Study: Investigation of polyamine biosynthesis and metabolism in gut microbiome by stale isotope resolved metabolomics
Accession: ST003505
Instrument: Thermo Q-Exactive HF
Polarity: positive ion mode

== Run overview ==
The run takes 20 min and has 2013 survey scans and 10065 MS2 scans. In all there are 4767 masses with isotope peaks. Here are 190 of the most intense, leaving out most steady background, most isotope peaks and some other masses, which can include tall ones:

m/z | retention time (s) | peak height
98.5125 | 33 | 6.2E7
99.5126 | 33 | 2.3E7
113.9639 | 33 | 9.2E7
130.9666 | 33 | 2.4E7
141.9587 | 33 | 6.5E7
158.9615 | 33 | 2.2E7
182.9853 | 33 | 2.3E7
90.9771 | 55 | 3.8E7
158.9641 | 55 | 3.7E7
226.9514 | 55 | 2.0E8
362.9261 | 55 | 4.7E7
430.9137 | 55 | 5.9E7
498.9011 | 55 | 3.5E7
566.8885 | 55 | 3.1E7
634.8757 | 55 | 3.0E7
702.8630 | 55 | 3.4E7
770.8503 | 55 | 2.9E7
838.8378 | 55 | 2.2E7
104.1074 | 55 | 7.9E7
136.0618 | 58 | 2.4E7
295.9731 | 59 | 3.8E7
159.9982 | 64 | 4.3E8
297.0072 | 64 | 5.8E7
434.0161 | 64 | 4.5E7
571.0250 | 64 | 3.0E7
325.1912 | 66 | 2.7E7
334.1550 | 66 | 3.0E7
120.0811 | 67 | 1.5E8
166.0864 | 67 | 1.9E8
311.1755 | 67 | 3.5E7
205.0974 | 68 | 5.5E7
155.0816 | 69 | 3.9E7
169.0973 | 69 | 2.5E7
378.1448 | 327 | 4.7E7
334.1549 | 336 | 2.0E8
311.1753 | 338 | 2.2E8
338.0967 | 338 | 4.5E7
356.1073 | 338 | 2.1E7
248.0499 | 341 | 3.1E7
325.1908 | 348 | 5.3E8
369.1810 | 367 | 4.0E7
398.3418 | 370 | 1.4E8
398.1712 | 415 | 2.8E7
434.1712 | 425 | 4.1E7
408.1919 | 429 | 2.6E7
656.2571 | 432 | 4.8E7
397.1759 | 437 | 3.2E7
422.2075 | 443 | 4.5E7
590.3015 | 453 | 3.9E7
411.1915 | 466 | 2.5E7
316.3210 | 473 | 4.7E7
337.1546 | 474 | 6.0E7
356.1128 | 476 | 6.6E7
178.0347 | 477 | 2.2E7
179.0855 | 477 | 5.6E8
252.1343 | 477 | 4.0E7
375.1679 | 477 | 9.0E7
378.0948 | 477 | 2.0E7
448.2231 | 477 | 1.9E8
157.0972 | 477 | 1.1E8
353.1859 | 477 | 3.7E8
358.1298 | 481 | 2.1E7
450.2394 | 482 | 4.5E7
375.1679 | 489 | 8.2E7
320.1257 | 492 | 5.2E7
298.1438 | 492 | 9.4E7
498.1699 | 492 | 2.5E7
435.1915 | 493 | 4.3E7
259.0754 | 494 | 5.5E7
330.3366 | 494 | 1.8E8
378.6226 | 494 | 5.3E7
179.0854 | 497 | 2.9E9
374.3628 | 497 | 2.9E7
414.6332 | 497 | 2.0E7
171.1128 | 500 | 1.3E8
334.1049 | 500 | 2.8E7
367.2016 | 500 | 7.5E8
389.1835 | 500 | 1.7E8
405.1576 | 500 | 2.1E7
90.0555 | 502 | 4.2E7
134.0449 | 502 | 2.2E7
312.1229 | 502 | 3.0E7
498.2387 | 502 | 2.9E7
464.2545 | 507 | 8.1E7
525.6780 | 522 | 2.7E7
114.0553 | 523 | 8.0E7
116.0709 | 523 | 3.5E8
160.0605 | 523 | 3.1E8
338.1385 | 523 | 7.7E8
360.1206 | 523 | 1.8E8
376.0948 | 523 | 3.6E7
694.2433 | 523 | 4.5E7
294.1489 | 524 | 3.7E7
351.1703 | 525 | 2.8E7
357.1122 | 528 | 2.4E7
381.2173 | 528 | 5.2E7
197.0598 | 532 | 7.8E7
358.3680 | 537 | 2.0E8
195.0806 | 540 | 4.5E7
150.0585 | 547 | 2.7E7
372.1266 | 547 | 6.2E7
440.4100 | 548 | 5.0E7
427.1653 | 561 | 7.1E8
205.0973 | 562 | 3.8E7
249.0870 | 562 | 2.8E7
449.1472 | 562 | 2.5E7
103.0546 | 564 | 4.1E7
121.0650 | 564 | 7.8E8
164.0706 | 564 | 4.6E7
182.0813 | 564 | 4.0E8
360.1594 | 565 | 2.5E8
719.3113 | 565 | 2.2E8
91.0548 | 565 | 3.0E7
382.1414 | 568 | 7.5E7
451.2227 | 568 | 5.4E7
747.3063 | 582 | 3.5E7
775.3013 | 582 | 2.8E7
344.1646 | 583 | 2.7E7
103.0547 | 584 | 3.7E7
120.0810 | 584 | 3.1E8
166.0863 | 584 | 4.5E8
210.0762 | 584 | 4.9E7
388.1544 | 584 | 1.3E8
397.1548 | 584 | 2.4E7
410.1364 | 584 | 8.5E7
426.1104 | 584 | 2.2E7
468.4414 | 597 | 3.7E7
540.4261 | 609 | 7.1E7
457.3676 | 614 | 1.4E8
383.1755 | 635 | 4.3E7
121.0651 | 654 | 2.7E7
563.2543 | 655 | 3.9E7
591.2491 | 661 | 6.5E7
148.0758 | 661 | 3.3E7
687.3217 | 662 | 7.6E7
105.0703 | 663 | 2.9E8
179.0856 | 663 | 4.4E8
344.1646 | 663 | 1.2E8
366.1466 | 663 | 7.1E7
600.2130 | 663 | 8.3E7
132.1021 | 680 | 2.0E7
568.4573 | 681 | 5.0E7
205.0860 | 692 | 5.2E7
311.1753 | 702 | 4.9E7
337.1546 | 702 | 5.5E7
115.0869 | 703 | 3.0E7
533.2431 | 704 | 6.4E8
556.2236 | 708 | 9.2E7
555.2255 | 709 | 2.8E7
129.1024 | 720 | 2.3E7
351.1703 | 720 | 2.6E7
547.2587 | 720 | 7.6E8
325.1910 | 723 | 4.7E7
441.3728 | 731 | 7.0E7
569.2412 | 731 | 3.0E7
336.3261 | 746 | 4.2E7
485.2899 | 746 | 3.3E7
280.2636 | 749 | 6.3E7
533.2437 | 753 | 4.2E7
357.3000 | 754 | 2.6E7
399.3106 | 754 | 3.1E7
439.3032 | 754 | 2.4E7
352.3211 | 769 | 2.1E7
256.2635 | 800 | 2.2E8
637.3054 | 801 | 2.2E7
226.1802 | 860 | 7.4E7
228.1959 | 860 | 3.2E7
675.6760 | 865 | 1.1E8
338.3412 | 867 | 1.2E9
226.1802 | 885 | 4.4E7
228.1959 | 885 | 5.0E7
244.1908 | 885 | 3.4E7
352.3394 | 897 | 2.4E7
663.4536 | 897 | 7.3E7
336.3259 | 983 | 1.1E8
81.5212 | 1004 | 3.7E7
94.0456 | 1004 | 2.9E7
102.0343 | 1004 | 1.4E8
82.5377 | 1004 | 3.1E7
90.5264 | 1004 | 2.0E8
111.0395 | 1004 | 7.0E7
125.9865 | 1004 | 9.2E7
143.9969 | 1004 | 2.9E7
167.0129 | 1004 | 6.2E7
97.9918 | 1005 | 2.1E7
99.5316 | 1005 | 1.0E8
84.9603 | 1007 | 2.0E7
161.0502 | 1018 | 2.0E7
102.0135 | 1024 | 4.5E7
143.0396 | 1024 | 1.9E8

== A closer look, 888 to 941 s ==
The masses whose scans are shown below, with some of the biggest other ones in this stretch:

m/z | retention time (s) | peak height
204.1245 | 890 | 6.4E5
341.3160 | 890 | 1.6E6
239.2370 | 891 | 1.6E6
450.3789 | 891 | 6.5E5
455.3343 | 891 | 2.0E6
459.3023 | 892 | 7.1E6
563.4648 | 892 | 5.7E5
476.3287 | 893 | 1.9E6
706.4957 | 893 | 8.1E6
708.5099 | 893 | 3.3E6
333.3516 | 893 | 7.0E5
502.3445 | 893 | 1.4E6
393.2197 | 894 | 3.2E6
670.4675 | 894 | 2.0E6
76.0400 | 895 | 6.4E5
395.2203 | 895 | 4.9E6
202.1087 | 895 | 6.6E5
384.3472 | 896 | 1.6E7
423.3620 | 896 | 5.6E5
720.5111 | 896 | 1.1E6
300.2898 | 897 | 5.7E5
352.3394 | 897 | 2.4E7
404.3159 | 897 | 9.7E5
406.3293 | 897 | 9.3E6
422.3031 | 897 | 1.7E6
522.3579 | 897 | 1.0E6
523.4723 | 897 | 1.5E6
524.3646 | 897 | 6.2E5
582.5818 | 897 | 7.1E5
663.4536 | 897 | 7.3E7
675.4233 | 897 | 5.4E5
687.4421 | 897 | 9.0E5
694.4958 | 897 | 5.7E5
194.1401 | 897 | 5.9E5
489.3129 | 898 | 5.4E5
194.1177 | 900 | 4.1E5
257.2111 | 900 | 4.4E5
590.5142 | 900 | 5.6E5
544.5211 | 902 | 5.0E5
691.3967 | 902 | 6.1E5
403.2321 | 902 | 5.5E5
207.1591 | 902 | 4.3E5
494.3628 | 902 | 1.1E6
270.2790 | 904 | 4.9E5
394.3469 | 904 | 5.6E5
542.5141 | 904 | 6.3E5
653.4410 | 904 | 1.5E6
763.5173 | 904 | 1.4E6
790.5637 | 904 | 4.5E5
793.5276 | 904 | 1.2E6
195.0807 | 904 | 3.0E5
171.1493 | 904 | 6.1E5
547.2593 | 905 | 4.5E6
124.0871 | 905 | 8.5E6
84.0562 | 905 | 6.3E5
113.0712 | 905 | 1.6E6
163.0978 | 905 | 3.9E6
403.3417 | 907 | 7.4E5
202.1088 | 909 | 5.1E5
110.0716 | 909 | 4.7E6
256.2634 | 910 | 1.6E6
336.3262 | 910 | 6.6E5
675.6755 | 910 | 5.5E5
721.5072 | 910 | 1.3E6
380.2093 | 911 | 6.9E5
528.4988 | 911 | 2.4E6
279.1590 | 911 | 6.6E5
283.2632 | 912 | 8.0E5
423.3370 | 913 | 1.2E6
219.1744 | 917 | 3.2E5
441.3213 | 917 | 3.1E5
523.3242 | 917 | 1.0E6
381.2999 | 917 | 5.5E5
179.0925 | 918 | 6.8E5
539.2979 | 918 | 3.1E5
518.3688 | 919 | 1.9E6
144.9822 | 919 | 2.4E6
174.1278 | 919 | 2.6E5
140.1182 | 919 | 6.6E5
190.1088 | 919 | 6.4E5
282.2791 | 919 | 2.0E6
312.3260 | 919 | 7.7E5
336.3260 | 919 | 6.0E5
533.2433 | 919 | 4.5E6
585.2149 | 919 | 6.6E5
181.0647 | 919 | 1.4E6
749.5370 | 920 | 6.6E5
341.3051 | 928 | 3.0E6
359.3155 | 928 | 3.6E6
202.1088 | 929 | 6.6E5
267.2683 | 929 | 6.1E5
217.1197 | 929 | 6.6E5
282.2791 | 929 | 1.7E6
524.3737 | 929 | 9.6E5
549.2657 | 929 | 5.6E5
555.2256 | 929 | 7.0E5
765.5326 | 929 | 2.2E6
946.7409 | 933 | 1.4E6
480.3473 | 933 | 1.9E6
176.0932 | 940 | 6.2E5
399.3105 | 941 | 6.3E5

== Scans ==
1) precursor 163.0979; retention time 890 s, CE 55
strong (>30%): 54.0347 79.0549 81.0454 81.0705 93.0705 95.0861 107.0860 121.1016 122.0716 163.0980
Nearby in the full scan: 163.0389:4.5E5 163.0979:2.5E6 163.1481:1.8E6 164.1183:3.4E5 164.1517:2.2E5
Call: Composition C8H11N4+; not identified further. Estimated probability 0.94.
Fragment ions: 163.0980 = C8H11N4+ precursor | 122.0716 = C6H8N3+ (C2H3N lost) | 81.0705 = C6H9+ (C2H2N4 lost) | 81.0454 = C4H5N2+ (C4H6N2 lost) | 79.0549 = C6H7+ (C2H4N4 lost) | 54.0347 = C3H4N+ (C5H7N3 lost)

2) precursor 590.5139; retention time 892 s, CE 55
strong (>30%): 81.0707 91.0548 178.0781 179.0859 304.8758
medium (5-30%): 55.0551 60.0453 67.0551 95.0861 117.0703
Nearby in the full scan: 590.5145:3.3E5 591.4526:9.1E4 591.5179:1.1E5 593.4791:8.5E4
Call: Composition C37H68NO4+; not identified further. Estimated probability 0.97.
Fragment ions: 179.0859 = C14H11+ | 178.0781 = C14H10+• | 117.0703 = C9H9+ | 95.0861 = C7H11+ | 91.0548 = C7H7+ | 81.0707 = C6H9+ | 67.0551 = C5H7+ | 60.0453 = C2H6NO+ | 55.0551 = C4H7+

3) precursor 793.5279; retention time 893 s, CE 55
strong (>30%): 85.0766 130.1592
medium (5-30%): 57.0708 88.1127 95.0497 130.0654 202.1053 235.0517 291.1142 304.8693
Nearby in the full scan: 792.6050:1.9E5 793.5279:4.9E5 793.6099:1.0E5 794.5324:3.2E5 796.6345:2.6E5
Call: By mass alone: 130.1592 C8H20N+, 130.0654 C9H8N+, 95.0497 C6H7O+, 88.1127 C5H14N+, 85.0766 C4H9N2+.

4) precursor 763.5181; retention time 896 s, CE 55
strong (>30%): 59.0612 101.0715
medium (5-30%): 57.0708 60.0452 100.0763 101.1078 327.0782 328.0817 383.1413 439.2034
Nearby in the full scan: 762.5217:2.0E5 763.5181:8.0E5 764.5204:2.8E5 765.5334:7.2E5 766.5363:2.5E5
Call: By mass alone: 101.1078 C5H13N2+, 101.0715 C4H9N2O+, 100.0763 C5H10NO+.

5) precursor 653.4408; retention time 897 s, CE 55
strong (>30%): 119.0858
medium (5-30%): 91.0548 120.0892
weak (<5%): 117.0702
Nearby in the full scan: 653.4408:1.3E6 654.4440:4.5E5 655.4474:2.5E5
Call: Tentative formulas, best first: C40H61O7+, score 0.73; C33H66O10P+, score 0.17. Top candidate: [M+H]+ of C40H60O7. Assuming C40H61O7+: assigned ions: 119.0858 C9H11+, 117.0702 C9H9+, 91.0548 C7H7+.

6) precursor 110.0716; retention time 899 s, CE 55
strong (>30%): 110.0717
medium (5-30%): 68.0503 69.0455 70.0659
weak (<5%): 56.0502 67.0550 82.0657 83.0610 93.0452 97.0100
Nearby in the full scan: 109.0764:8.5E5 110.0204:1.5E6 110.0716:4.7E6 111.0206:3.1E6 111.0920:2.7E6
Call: Composition C5H8N3+; not identified further. Estimated probability 1.00.
Fragment ions: 110.0717 = C5H8N3+ precursor | 93.0452 = C5H5N2+ (NH3 lost) | 83.0610 = C4H7N2+ (HCN lost) | 70.0659 = C4H8N+ (CN2 lost) | 69.0455 = C3H5N2+ (C2H3N lost) | 68.0503 = C4H6N+ (CH2N2 lost) | 56.0502 = C3H6N+ (C2H2N2 lost)

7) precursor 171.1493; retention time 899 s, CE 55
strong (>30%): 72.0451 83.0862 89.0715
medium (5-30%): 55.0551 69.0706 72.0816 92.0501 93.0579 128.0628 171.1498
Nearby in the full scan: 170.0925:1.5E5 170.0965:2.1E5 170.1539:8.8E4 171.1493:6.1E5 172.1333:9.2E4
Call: Likely formula C9H18N2O ([M+H]+, ion C9H19N2O+). Estimated probability 0.87.
Candidates for C9H18N2O [M+H]+, with the chance of each: 3-Cyclohexyl-1,1-dimethylurea, CN(C)C(=O)NC1CCCCC1: 0.17 | other: 0.83
Fragment ions: 171.1498 = C9H19N2O+ precursor | 93.0579 = C6H7N+• | 92.0501 = C6H6N+ | 89.0715 = C3H9N2O+ (C6H10 lost) | 83.0862 = C6H11+ (C3H8N2O lost) | 72.0816 = C4H10N+ (C5H9NO lost) | 72.0451 = C3H6NO+ (C6H13N lost) | 69.0706 = C5H9+ (C4H10N2O lost) | 55.0551 = C4H7+ (C5H12N2O lost)

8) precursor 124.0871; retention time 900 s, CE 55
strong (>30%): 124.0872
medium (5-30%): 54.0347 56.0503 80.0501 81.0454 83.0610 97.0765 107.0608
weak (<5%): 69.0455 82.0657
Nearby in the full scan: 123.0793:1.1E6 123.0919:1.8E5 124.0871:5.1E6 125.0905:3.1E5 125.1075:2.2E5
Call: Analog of 5-methylcytosine (Cc1cnc(=O)[nH]c1N); mass difference -1.9793, +CH2 -O. Likely C6H9N3, observed as [M+H]+. The formula is firmer than the structure.
Fragment ions: 124.0872 = C6H10N3+ precursor | 107.0608 = C6H7N2+ (NH3 lost) | 83.0610 = C4H7N2+ (C2H3N lost) | 81.0454 = C4H5N2+ (C2H5N lost) | 80.0501 = C5H6N+ (CH4N2 lost) | 69.0455 = C3H5N2+ (C3H5N lost) | 56.0503 = C3H6N+ (C3H4N2 lost) | 54.0347 = C3H4N+ (C3H6N2 lost)

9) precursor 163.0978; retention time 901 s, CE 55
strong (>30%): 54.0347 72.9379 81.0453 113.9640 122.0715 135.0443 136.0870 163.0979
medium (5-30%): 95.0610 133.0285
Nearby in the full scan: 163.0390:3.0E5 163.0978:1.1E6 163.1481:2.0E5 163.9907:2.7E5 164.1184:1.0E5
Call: Composition C8H11N4+; not identified further. Estimated probability 0.99.
Fragment ions: 163.0979 = C8H11N4+ precursor | 136.0870 = C7H10N3+ (HCN lost) | 122.0715 = C6H8N3+ (C2H3N lost) | 95.0610 = C5H7N2+ (C3H4N2 lost) | 81.0453 = C4H5N2+ (C4H6N2 lost) | 54.0347 = C3H4N+ (C5H7N3 lost)

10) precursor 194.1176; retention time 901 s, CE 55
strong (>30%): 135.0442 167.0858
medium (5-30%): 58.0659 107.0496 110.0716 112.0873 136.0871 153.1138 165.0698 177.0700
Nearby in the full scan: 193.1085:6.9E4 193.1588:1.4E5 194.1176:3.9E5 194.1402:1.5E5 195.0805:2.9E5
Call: Composition C11H16NO2+; not identified further. Estimated probability 0.98.
Fragment ions: 135.0442 = C8H7O2+ (C3H9N lost) | 107.0496 = C7H7O+ (C4H9NO lost) | 58.0659 = C3H8N+ (C8H8O2 lost)

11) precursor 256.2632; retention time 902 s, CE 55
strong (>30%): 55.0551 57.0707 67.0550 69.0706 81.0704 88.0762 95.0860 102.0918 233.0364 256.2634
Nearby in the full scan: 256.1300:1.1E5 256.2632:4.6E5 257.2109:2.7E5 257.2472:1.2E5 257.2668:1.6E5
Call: [M+H]+ of C16H33NO; a weak lead is Palmitamide, CCCCCCCCCCCCCCCC(N)=O or something close to it. Estimated probability 0.57.
Candidates, with the chance of each: Palmitamide, CCCCCCCCCCCCCCCC(N)=O as [M+H]+: 0.38 | hexadec-11-en-2-one, CCCCC=CCCCCCCCCC(C)=O as [M+NH4]+: 0.04 | other: 0.58
Fragment ions: 256.2634 = C16H34NO+ precursor | 102.0918 = C5H12NO+ (C11H22 lost) | 95.0860 = C7H11+ | 88.0762 = C4H10NO+ (C12H24 lost) | 81.0704 = C6H9+ | 69.0706 = C5H9+ (C11H25NO lost) | 67.0550 = C5H7+ | 57.0707 = C4H9+ (C12H25NO lost) | 55.0551 = C4H7+

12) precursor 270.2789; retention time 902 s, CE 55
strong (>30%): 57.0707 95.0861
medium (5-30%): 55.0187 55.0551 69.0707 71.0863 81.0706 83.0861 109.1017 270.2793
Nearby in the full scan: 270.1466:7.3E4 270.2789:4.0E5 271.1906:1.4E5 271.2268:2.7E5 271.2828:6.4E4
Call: Tentative composition C17H36NO+. Estimated probability 0.79.
Fragment ions: 270.2793 = C17H36NO+ precursor | 109.1017 = C8H13+ | 95.0861 = C7H11+ | 83.0861 = C6H11+ (C11H25NO lost) | 81.0706 = C6H9+ | 71.0863 = C5H11+ (C12H25NO lost) | 69.0707 = C5H9+ | 57.0707 = C4H9+ | 55.0551 = C4H7+ | 55.0187 = C3H3O+

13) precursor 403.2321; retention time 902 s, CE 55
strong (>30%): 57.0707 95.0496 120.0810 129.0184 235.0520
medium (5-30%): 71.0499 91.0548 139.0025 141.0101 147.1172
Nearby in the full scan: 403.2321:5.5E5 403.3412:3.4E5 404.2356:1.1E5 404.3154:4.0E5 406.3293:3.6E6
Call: By mass alone: 147.1172 C11H15+, 120.0810 C8H10N+, 95.0496 C6H7O+, 91.0548 C7H7+, 71.0499 C4H7O+. Possible markers: 120.0810 (phenylalanine immonium).

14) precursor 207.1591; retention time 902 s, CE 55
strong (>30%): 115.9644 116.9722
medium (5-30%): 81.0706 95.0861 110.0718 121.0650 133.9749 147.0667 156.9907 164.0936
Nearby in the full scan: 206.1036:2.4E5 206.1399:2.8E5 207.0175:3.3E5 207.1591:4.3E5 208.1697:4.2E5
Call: By mass alone: 110.0718 C5H8N3+.

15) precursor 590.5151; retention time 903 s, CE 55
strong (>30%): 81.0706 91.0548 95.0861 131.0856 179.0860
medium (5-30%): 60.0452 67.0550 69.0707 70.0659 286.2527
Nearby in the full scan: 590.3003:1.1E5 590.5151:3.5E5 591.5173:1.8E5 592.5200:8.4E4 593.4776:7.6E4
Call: Likely formula C37H67NO4 ([M+H]+, ion C37H68NO4+). Estimated probability 0.93.
Fragment ions: 179.0860 = C14H11+ | 131.0856 = C10H11+ | 95.0861 = C7H11+ | 91.0548 = C7H7+ | 81.0706 = C6H9+ | 70.0659 = C4H8N+ | 69.0707 = C5H9+ | 67.0550 = C5H7+ | 60.0452 = C2H6NO+

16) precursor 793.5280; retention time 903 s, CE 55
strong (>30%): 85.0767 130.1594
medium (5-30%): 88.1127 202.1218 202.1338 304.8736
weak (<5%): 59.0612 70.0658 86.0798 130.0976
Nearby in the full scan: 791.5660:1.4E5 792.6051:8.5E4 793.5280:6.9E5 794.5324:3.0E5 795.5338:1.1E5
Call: By mass alone: 130.1594 C8H20N+, 88.1127 C5H14N+, 85.0767 C4H9N2+.

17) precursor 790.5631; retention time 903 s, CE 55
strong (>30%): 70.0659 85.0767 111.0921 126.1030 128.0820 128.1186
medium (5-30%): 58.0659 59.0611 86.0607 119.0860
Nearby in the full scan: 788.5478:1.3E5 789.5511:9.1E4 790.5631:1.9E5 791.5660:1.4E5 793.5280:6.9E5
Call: By mass alone: 128.1186 C6H14N3+, 128.0820 C5H10N3O+, 126.1030 C6H12N3+, 119.0860 C9H11+, 111.0921 C6H11N2+, 86.0607 C4H8NO+, 85.0767 C4H9N2+, 70.0659 C4H8N+, 59.0611 C2H7N2+. Possible markers: 70.0659 (proline immonium).

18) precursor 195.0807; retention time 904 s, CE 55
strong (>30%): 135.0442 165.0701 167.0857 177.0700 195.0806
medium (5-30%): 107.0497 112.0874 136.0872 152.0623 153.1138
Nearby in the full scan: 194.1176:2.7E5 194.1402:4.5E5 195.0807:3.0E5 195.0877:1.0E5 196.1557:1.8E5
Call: Composition C14H11O+; not identified further. Estimated probability 1.00.
Fragment ions: 195.0806 = C14H11O+ precursor | 177.0700 = C14H9+ (H2O lost) | 167.0857 = C13H11+ (CO lost) | 165.0701 = C13H9+ (CH2O lost) | 152.0623 = C12H8+• | 107.0497 = C7H7O+ (C7H4 lost)

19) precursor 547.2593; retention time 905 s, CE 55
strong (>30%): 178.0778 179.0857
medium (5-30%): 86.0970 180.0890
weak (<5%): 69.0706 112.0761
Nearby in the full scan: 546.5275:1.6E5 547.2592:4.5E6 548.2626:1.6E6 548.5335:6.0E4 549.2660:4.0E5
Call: Tentative composition C35H35N2O4+. Estimated probability 0.87.
Fragment ions: 179.0857 = C14H11+ | 178.0778 = C14H10+• | 86.0970 = C5H12N+ | 69.0706 = C5H9+

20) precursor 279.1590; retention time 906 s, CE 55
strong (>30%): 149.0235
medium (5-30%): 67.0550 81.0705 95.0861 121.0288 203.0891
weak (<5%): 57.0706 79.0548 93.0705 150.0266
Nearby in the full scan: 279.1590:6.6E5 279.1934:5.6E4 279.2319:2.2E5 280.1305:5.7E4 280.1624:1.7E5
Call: Likely formula C16H22O4 ([M+H]+, ion C16H23O4+). Estimated probability 0.97. Likely class: Benzene and substituted derivatives.
Fragment ions: 149.0235 = C8H5O3+ (C8H18O lost) | 121.0288 = C7H5O2+ (C9H18O2 lost) | 95.0861 = C7H11+ (C9H12O4 lost) | 81.0705 = C6H9+ (C10H14O4 lost) | 67.0550 = C5H7+

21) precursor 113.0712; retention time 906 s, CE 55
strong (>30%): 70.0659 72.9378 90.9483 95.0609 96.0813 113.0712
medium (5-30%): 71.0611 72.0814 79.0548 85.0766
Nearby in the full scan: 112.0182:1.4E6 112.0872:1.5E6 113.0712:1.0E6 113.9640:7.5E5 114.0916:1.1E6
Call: Tentative composition C5H9N2O+. Estimated probability 0.80.
Fragment ions: 113.0712 = C5H9N2O+ precursor | 95.0609 = C5H7N2+ (H2O lost) | 85.0766 = C4H9N2+ (CO lost) | 71.0611 = C3H7N2+ (C2H2O lost) | 70.0659 = C4H8N+ (HNCO lost)

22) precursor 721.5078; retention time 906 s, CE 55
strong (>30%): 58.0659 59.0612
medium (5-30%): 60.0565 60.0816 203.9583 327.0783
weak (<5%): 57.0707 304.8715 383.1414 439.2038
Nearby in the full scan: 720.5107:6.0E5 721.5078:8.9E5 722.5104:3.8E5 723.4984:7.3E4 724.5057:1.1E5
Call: Tentative composition C44H70N2O4P+. This ion alone may not settle the call. Estimated probability 0.70.
Fragment ions: 60.0816 = C3H10N+ | 59.0612 = C2H7N2+ | 58.0659 = C3H8N+

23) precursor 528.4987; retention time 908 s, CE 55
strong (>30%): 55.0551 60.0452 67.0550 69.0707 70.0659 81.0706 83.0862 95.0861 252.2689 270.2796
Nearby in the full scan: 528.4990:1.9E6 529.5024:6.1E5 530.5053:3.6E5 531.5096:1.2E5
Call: Likely the lipid Cer 32:0;O3 (C32H65NO4, [M+H]+). Estimated probability 0.78.
Fragment ions: 270.2796 = C17H36NO+ | 252.2689 = C17H34N+ | 95.0861 = C7H11+ | 83.0862 = C6H11+ | 81.0706 = C6H9+ | 70.0659 = C4H8N+ | 69.0707 = C5H9+ | 67.0550 = C5H7+ | 60.0452 = C2H6NO+ | 55.0551 = C4H7+

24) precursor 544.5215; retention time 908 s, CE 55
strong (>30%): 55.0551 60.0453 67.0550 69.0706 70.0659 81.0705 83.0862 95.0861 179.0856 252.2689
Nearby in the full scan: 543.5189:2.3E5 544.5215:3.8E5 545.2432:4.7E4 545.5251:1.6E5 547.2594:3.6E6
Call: By mass alone: 95.0861 C7H11+, 83.0862 C6H11+, 81.0705 C6H9+, 70.0659 C4H8N+, 69.0706 C5H9+, 67.0550 C5H7+. Possible markers: 70.0659 (proline immonium).

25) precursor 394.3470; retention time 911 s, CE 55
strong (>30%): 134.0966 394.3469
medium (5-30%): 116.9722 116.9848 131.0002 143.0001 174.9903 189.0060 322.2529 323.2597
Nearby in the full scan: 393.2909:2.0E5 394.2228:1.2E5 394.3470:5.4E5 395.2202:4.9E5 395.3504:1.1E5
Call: [M+H]+ of C28H43N; best candidate, uncertain: DODPA, CC(C)(C)CC(C)(C)c1ccc(Nc2ccc(C(C)(C)CC(C)(C)C)cc2)cc1. Estimated probability 0.52. Likely class: Benzene and substituted derivatives.
Candidates for C28H43N [M+H]+, with the chance of each: DODPA, CC(C)(C)CC(C)(C)c1ccc(Nc2ccc(C(C)(C)CC(C)(C)C)cc2)cc1: 0.52 | CCC(C)CC(C)(C)c1ccc(Nc2ccc(C(C)(C)CC(C)(C)C)cc2)cc1: 0.07 | other: 0.41
Fragment ions: 394.3469 = C28H44N+ precursor | 134.0966 = C9H12N+

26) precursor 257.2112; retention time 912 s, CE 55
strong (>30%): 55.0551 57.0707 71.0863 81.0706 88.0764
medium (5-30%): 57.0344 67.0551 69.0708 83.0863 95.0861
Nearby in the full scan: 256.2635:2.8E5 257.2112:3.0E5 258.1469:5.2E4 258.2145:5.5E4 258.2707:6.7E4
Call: Composition C15H29O3+; not identified further. Estimated probability 0.99.
Fragment ions: 95.0861 = C7H11+ (C8H18O3 lost) | 83.0863 = C6H11+ (C9H18O3 lost) | 81.0706 = C6H9+ (C9H20O3 lost) | 71.0863 = C5H11+ (C10H18O3 lost) | 69.0708 = C5H9+ (C10H20O3 lost) | 67.0551 = C5H7+ (C10H22O3 lost) | 57.0707 = C4H9+ | 57.0344 = C3H5O+ | 55.0551 = C4H7+

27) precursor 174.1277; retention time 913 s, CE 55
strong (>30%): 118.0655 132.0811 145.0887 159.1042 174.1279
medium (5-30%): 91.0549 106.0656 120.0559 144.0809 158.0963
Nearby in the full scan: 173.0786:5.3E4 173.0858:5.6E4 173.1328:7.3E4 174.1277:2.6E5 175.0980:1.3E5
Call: [M+H]+ of C12H15N; best candidate, uncertain: 2,2,4-Trimethyl-1,2-dihydroquinoline, CC1=CC(C)(C)Nc2ccccc21. Estimated probability 0.58.
Candidates for C12H15N [M+H]+, with the chance of each: 2,2,4-Trimethyl-1,2-dihydroquinoline, CC1=CC(C)(C)Nc2ccccc21: 0.58 | 1,3,3-trimethyl-2-methylideneindole, C=C1N(C)c2ccccc2C1(C)C: 0.04 | 2-ethyl-6-methyl-3,4-dihydroquinoline, CCC1=Nc2ccc(C)cc2CC1: 0.04 | other: 0.34
Fragment ions: 174.1279 = C12H16N+ precursor | 159.1042 = C11H13N+• | 158.0963 = C11H12N+ (CH4 lost) | 145.0887 = C10H11N+• | 144.0809 = C10H10N+ (C2H6 lost) | 132.0811 = C9H10N+ (C3H6 lost) | 118.0655 = C8H8N+ (C4H8 lost) | 106.0656 = C7H8N+ (C5H8 lost) | 91.0549 = C7H7+ (C5H9N lost)

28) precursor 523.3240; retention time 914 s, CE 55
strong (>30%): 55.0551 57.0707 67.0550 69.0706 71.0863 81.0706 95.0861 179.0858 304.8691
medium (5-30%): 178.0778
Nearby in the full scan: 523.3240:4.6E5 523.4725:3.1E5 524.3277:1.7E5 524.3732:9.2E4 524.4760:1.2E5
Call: Likely formula C27H48O8 ([M+Na]+, ion C27H48NaO8+). This ion alone may not settle the call. Estimated probability 0.88.
Fragment ions: 179.0858 = C14H11+ | 178.0778 = C14H10+• | 95.0861 = C7H11+ | 81.0706 = C6H9+ | 71.0863 = C5H11+ | 69.0706 = C5H9+ | 67.0550 = C5H7+ | 57.0707 = C4H9+ | 55.0551 = C4H7+

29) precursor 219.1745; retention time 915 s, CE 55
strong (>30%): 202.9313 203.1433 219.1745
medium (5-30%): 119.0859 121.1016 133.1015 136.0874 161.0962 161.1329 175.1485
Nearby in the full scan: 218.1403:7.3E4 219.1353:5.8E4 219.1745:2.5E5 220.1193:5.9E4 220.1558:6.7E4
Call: Composition C15H23O+; not identified further. Estimated probability 1.00. Likely class: Prenol lipids.
Candidates, with the chance of each: 3,5-Di-tert-butyl-4-hydroxybenzyl alcohol, CC(C)(C)c1cc(CO)cc(C(C)(C)C)c1O as [M+H-H2O]+: 0.10 | beta-Sinensal, C=CC(=C)CCC=C(C)CCC=C(C)C=O as [M+H]+: 0.04 | other: 0.86
Fragment ions: 219.1745 = C15H23O+ precursor | 203.1433 = C14H19O+ (CH4 lost) | 175.1485 = C13H19+ (C2H4O lost) | 161.1329 = C12H17+ (C3H6O lost) | 161.0962 = C11H13O+ (C4H10 lost) | 133.1015 = C10H13+ (C5H10O lost) | 121.1016 = C9H13+ (C6H10O lost) | 119.0859 = C9H11+ (C6H12O lost)

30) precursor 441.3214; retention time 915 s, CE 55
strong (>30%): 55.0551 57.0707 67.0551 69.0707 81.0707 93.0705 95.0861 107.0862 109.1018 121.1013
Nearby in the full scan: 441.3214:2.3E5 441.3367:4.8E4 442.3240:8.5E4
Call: Likely formula C25H44O6 ([M+H]+, ion C25H45O6+). Estimated probability 0.81.
Fragment ions: 121.1013 = C9H13+ | 109.1018 = C8H13+ | 107.0862 = C8H11+ | 95.0861 = C7H11+ | 93.0705 = C7H9+ | 81.0707 = C6H9+ | 69.0707 = C5H9+ | 67.0551 = C5H7+ | 57.0707 = C4H9+ | 55.0551 = C4H7+

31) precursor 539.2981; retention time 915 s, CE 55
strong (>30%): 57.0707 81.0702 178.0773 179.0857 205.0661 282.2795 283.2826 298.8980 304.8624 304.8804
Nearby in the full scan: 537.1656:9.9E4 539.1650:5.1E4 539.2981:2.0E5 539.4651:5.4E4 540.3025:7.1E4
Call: Appears at about the same time as scan 28, and together they fit one molecule, C27H48O8, as [M+Na]+ there and [M+K]+ here. The ion is then C27H48KO8+.

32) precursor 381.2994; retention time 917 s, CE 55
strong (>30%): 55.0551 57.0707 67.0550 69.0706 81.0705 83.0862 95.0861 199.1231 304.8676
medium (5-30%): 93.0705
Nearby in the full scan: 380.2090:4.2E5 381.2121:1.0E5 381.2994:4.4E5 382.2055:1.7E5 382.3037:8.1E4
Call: Composition C23H41O4+; not identified further. Estimated probability 0.97. Likely class: Glycerolipids. A better scan would help confirm this.
Fragment ions: 95.0861 = C7H11+ | 93.0705 = C7H9+ | 83.0862 = C6H11+ | 81.0705 = C6H9+ | 69.0706 = C5H9+ | 67.0550 = C5H7+ | 57.0707 = C4H9+ | 55.0551 = C4H7+

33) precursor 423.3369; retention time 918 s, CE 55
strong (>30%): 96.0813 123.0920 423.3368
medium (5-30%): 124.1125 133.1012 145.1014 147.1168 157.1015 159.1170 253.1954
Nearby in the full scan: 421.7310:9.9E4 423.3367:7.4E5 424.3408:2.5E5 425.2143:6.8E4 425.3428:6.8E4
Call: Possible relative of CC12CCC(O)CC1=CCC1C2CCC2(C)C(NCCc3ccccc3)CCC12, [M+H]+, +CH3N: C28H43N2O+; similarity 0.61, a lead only. Tentative formulas, best first: C28H43N2O+, score 0.80. Top candidate: [M+H]+ of C28H42N2O. Assuming C28H43N2O+: fragments: 253.1954 C19H25+, 159.1170 C12H15+, 157.1015 C12H13+, 147.1168 C11H15+, 145.1014 C11H13+, 133.1012 C10H13+, 124.1125 C8H14N+, 123.0920 C7H11N2+, 96.0813 C6H10N+.

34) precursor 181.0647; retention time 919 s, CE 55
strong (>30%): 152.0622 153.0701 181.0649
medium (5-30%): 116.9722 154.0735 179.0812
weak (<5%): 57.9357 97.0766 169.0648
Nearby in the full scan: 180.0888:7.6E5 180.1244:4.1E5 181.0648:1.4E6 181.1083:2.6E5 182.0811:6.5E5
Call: Tentative composition C13H9O+. The call may need more than this one scan. Estimated probability 0.81.
Candidates for C13H8O [M+H]+, with the chance of each: Fluorenone, O=C1c2ccccc2-c2ccccc21: 0.35 | Phenalen-1-one, O=C1C=Cc2cccc3cccc1c23: 0.06 | other: 0.59
Fragment ions: 181.0649 = C13H9O+ precursor | 153.0701 = C12H9+ (CO lost) | 152.0622 = C12H8+•

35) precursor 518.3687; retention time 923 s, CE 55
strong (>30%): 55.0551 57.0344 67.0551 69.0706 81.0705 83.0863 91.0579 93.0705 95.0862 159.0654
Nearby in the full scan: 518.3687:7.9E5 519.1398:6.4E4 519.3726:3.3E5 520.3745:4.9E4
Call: Elutes with scan 28, and together they fit one molecule, C27H48O8, as [M+Na]+ there and [M+NH4]+ here. That would make the ion C27H52NO8+.
Candidates for C27H48O8 [M+NH4]+, with the chance of each: 2,3-diacetyloxypropyl 12-acetyloxyoctadecanoate, CCCCCCC(CCCCCCCCCCC(=O)OCC(COC(C)=O)OC(C)=O)OC(C)=O: 0.11 | 2,3-diacetyloxypropyl 9-acetyloxyoctadecanoate, CCCCCCCCCC(CCCCCCCC(=O)OCC(COC(C)=O)OC(C)=O)OC(C)=O: 0.09 | other: 0.80
Fragment ions: 159.0654 = C7H11O4+ | 95.0862 = C7H11+ | 93.0705 = C7H9+ | 83.0863 = C6H11+ | 81.0705 = C6H9+ | 69.0706 = C5H9+ | 67.0551 = C5H7+ | 57.0344 = C3H5O+ | 55.0551 = C4H7+

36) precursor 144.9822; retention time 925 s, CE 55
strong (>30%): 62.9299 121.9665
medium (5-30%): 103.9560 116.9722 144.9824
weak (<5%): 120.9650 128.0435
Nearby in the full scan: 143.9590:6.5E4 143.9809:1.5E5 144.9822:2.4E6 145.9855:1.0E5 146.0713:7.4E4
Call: Reads as inorganic or metal-containing ion. Estimated probability 0.80.

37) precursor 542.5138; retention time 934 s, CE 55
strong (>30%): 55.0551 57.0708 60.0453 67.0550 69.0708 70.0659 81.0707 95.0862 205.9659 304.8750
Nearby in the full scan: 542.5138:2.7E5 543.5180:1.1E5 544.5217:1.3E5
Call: Likely formula C33H67NO4 ([M+H]+, ion C33H68NO4+). Estimated probability 0.91. Likely class: Sphingolipids.
Fragment ions: 95.0862 = C7H11+ | 81.0707 = C6H9+ | 70.0659 = C4H8N+ | 69.0708 = C5H9+ | 67.0550 = C5H7+ | 60.0453 = C2H6NO+ | 57.0708 = C4H9+ | 55.0551 = C4H7+

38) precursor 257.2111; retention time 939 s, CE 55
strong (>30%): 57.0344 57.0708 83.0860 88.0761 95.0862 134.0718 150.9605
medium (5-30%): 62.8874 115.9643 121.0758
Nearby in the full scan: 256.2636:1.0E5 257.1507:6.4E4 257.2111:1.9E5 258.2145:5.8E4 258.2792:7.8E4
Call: Composition C15H29O3+; not identified further. Estimated probability 0.96.
Candidates for C15H28O3 [M+H]+, with the chance of each: FINO2, CC1(CCO)CC2(CCC(C(C)(C)C)CC2)OO1: 0.10 | oxiran-2-ylmethyl dodecanoate, CCCCCCCCCCCC(=O)OCC1CO1: 0.04 | other: 0.86
Fragment ions: 95.0862 = C7H11+ (C8H18O3 lost) | 83.0860 = C6H11+ (C9H18O3 lost) | 57.0708 = C4H9+ | 57.0344 = C3H5O+

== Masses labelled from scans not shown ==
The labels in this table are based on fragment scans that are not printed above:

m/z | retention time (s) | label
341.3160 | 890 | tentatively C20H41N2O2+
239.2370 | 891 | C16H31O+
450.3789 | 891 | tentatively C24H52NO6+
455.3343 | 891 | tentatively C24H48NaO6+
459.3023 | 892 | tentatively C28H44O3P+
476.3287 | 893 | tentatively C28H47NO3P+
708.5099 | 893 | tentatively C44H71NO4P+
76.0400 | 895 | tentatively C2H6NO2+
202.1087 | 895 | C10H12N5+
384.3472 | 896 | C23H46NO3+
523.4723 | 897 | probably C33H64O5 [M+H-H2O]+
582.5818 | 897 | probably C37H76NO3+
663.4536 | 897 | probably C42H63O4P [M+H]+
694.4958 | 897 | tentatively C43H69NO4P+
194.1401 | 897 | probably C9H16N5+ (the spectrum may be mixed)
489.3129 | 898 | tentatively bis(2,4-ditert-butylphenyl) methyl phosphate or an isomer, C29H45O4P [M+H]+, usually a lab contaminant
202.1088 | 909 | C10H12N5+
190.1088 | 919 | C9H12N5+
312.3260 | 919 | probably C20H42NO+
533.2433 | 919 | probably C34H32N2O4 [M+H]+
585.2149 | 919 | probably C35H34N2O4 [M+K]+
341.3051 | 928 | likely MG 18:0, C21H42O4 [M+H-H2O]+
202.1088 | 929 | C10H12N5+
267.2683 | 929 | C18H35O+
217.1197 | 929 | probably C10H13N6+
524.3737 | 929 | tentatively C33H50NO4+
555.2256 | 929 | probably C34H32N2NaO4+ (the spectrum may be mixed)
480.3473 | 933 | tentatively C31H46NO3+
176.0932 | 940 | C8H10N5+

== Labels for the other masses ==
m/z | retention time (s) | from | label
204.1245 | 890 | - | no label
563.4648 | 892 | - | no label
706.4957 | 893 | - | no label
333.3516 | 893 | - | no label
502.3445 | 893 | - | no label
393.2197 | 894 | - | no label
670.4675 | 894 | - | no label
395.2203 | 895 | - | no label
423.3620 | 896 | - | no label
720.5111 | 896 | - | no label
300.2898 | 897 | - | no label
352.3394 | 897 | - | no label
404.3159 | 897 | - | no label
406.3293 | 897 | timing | probably [M+Na]+ of the molecule that gives 384.3472 (C23H45NO3)
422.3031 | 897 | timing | probably [M+K]+ of the molecule that gives 384.3472 (C23H45NO3)
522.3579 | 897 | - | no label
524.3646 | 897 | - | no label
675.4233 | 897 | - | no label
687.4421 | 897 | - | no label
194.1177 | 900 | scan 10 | C11H16NO2+
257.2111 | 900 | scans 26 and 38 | C15H29O3+
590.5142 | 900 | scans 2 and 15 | probably C37H67NO4 [M+H]+
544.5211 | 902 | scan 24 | no label
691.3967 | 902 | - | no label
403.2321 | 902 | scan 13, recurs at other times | no label (perhaps background, or a peak's tail)
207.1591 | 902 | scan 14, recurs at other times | no label (perhaps background, or a peak's tail)
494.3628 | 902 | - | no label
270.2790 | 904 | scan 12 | tentatively C17H36NO+
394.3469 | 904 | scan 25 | tentatively DODPA, C28H43N [M+H]+, usually a lab contaminant
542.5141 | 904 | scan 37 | probably C33H67NO4 [M+H]+
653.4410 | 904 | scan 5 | no label
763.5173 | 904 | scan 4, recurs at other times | no label (perhaps background, or a peak's tail)
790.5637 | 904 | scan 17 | no label
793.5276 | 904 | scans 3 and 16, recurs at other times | no label (perhaps background, or a peak's tail)
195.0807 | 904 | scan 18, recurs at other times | C14H11O+ (perhaps background, or a peak's tail)
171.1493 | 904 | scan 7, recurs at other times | probably C9H18N2O [M+H]+ (perhaps background, or a peak's tail)
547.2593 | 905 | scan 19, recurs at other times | tentatively C35H35N2O4+ (perhaps background, or a peak's tail)
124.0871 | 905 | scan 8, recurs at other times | probably C6H9N3 [M+H]+ (perhaps background, or a peak's tail)
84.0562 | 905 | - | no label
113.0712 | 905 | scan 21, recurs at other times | tentatively C5H9N2O+ (perhaps background, or a peak's tail)
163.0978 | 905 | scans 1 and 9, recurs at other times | C8H11N4+ (perhaps background, or a peak's tail)
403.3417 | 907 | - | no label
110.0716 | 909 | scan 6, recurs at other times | C5H8N3+ (perhaps background, or a peak's tail)
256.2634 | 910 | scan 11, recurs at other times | tentatively Palmitamide or an isomer, C16H33NO [M+H]+, usually a lab contaminant (perhaps background, or a peak's tail)
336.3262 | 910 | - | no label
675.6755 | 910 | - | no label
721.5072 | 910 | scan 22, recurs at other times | tentatively C44H70N2O4P+ (perhaps background, or a peak's tail)
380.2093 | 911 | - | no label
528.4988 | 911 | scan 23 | likely Cer 32:0;O3, C32H65NO4 [M+H]+
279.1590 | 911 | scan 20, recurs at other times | probably C16H22O4 [M+H]+ (perhaps background, or a peak's tail)
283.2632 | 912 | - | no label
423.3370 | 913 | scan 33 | no label
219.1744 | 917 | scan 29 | C15H23O+
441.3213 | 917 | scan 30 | probably C25H44O6 [M+H]+
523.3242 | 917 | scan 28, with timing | probably [M+Na]+ of the molecule that gives 518.3688 (C27H48O8)
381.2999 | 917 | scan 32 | probably C23H41O4+
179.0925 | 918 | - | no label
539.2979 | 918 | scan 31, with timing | probably [M+K]+ of the molecule that gives 518.3688 (C27H48O8)
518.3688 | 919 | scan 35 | probably C27H48O8 [M+NH4]+
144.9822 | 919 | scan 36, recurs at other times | probably an inorganic or metal-containing ion (perhaps background, or a peak's tail)
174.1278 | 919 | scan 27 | tentatively 2,2,4-Trimethyl-1,2-dihydroquinoline, C12H15N [M+H]+, usually a lab contaminant
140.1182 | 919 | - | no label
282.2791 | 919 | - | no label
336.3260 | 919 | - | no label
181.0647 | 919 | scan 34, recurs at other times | tentatively C13H9O+ (perhaps background, or a peak's tail)
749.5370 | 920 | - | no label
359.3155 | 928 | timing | probably [M+H]+ of the molecule that gives 341.3051 (likely MG 18:0)
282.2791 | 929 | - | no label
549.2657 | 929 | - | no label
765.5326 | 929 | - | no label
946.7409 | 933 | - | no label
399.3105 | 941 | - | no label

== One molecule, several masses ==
- At 896 s, 3 masses probably come from one molecule, C23H45NO3: 384.3472 [M+H]+, 406.3293 [M+Na]+ and 422.3031 [M+K]+.
- At 919 s, 3 masses probably come from one molecule, C27H48O8: 518.3688 [M+NH4]+, 523.3242 [M+Na]+ and 539.2979 [M+K]+.
- At 928 s, 2 masses probably come from one molecule, likely MG 18:0 (C21H42O4): 341.3051 [M+H-H2O]+ and 359.3155 [M+H]+.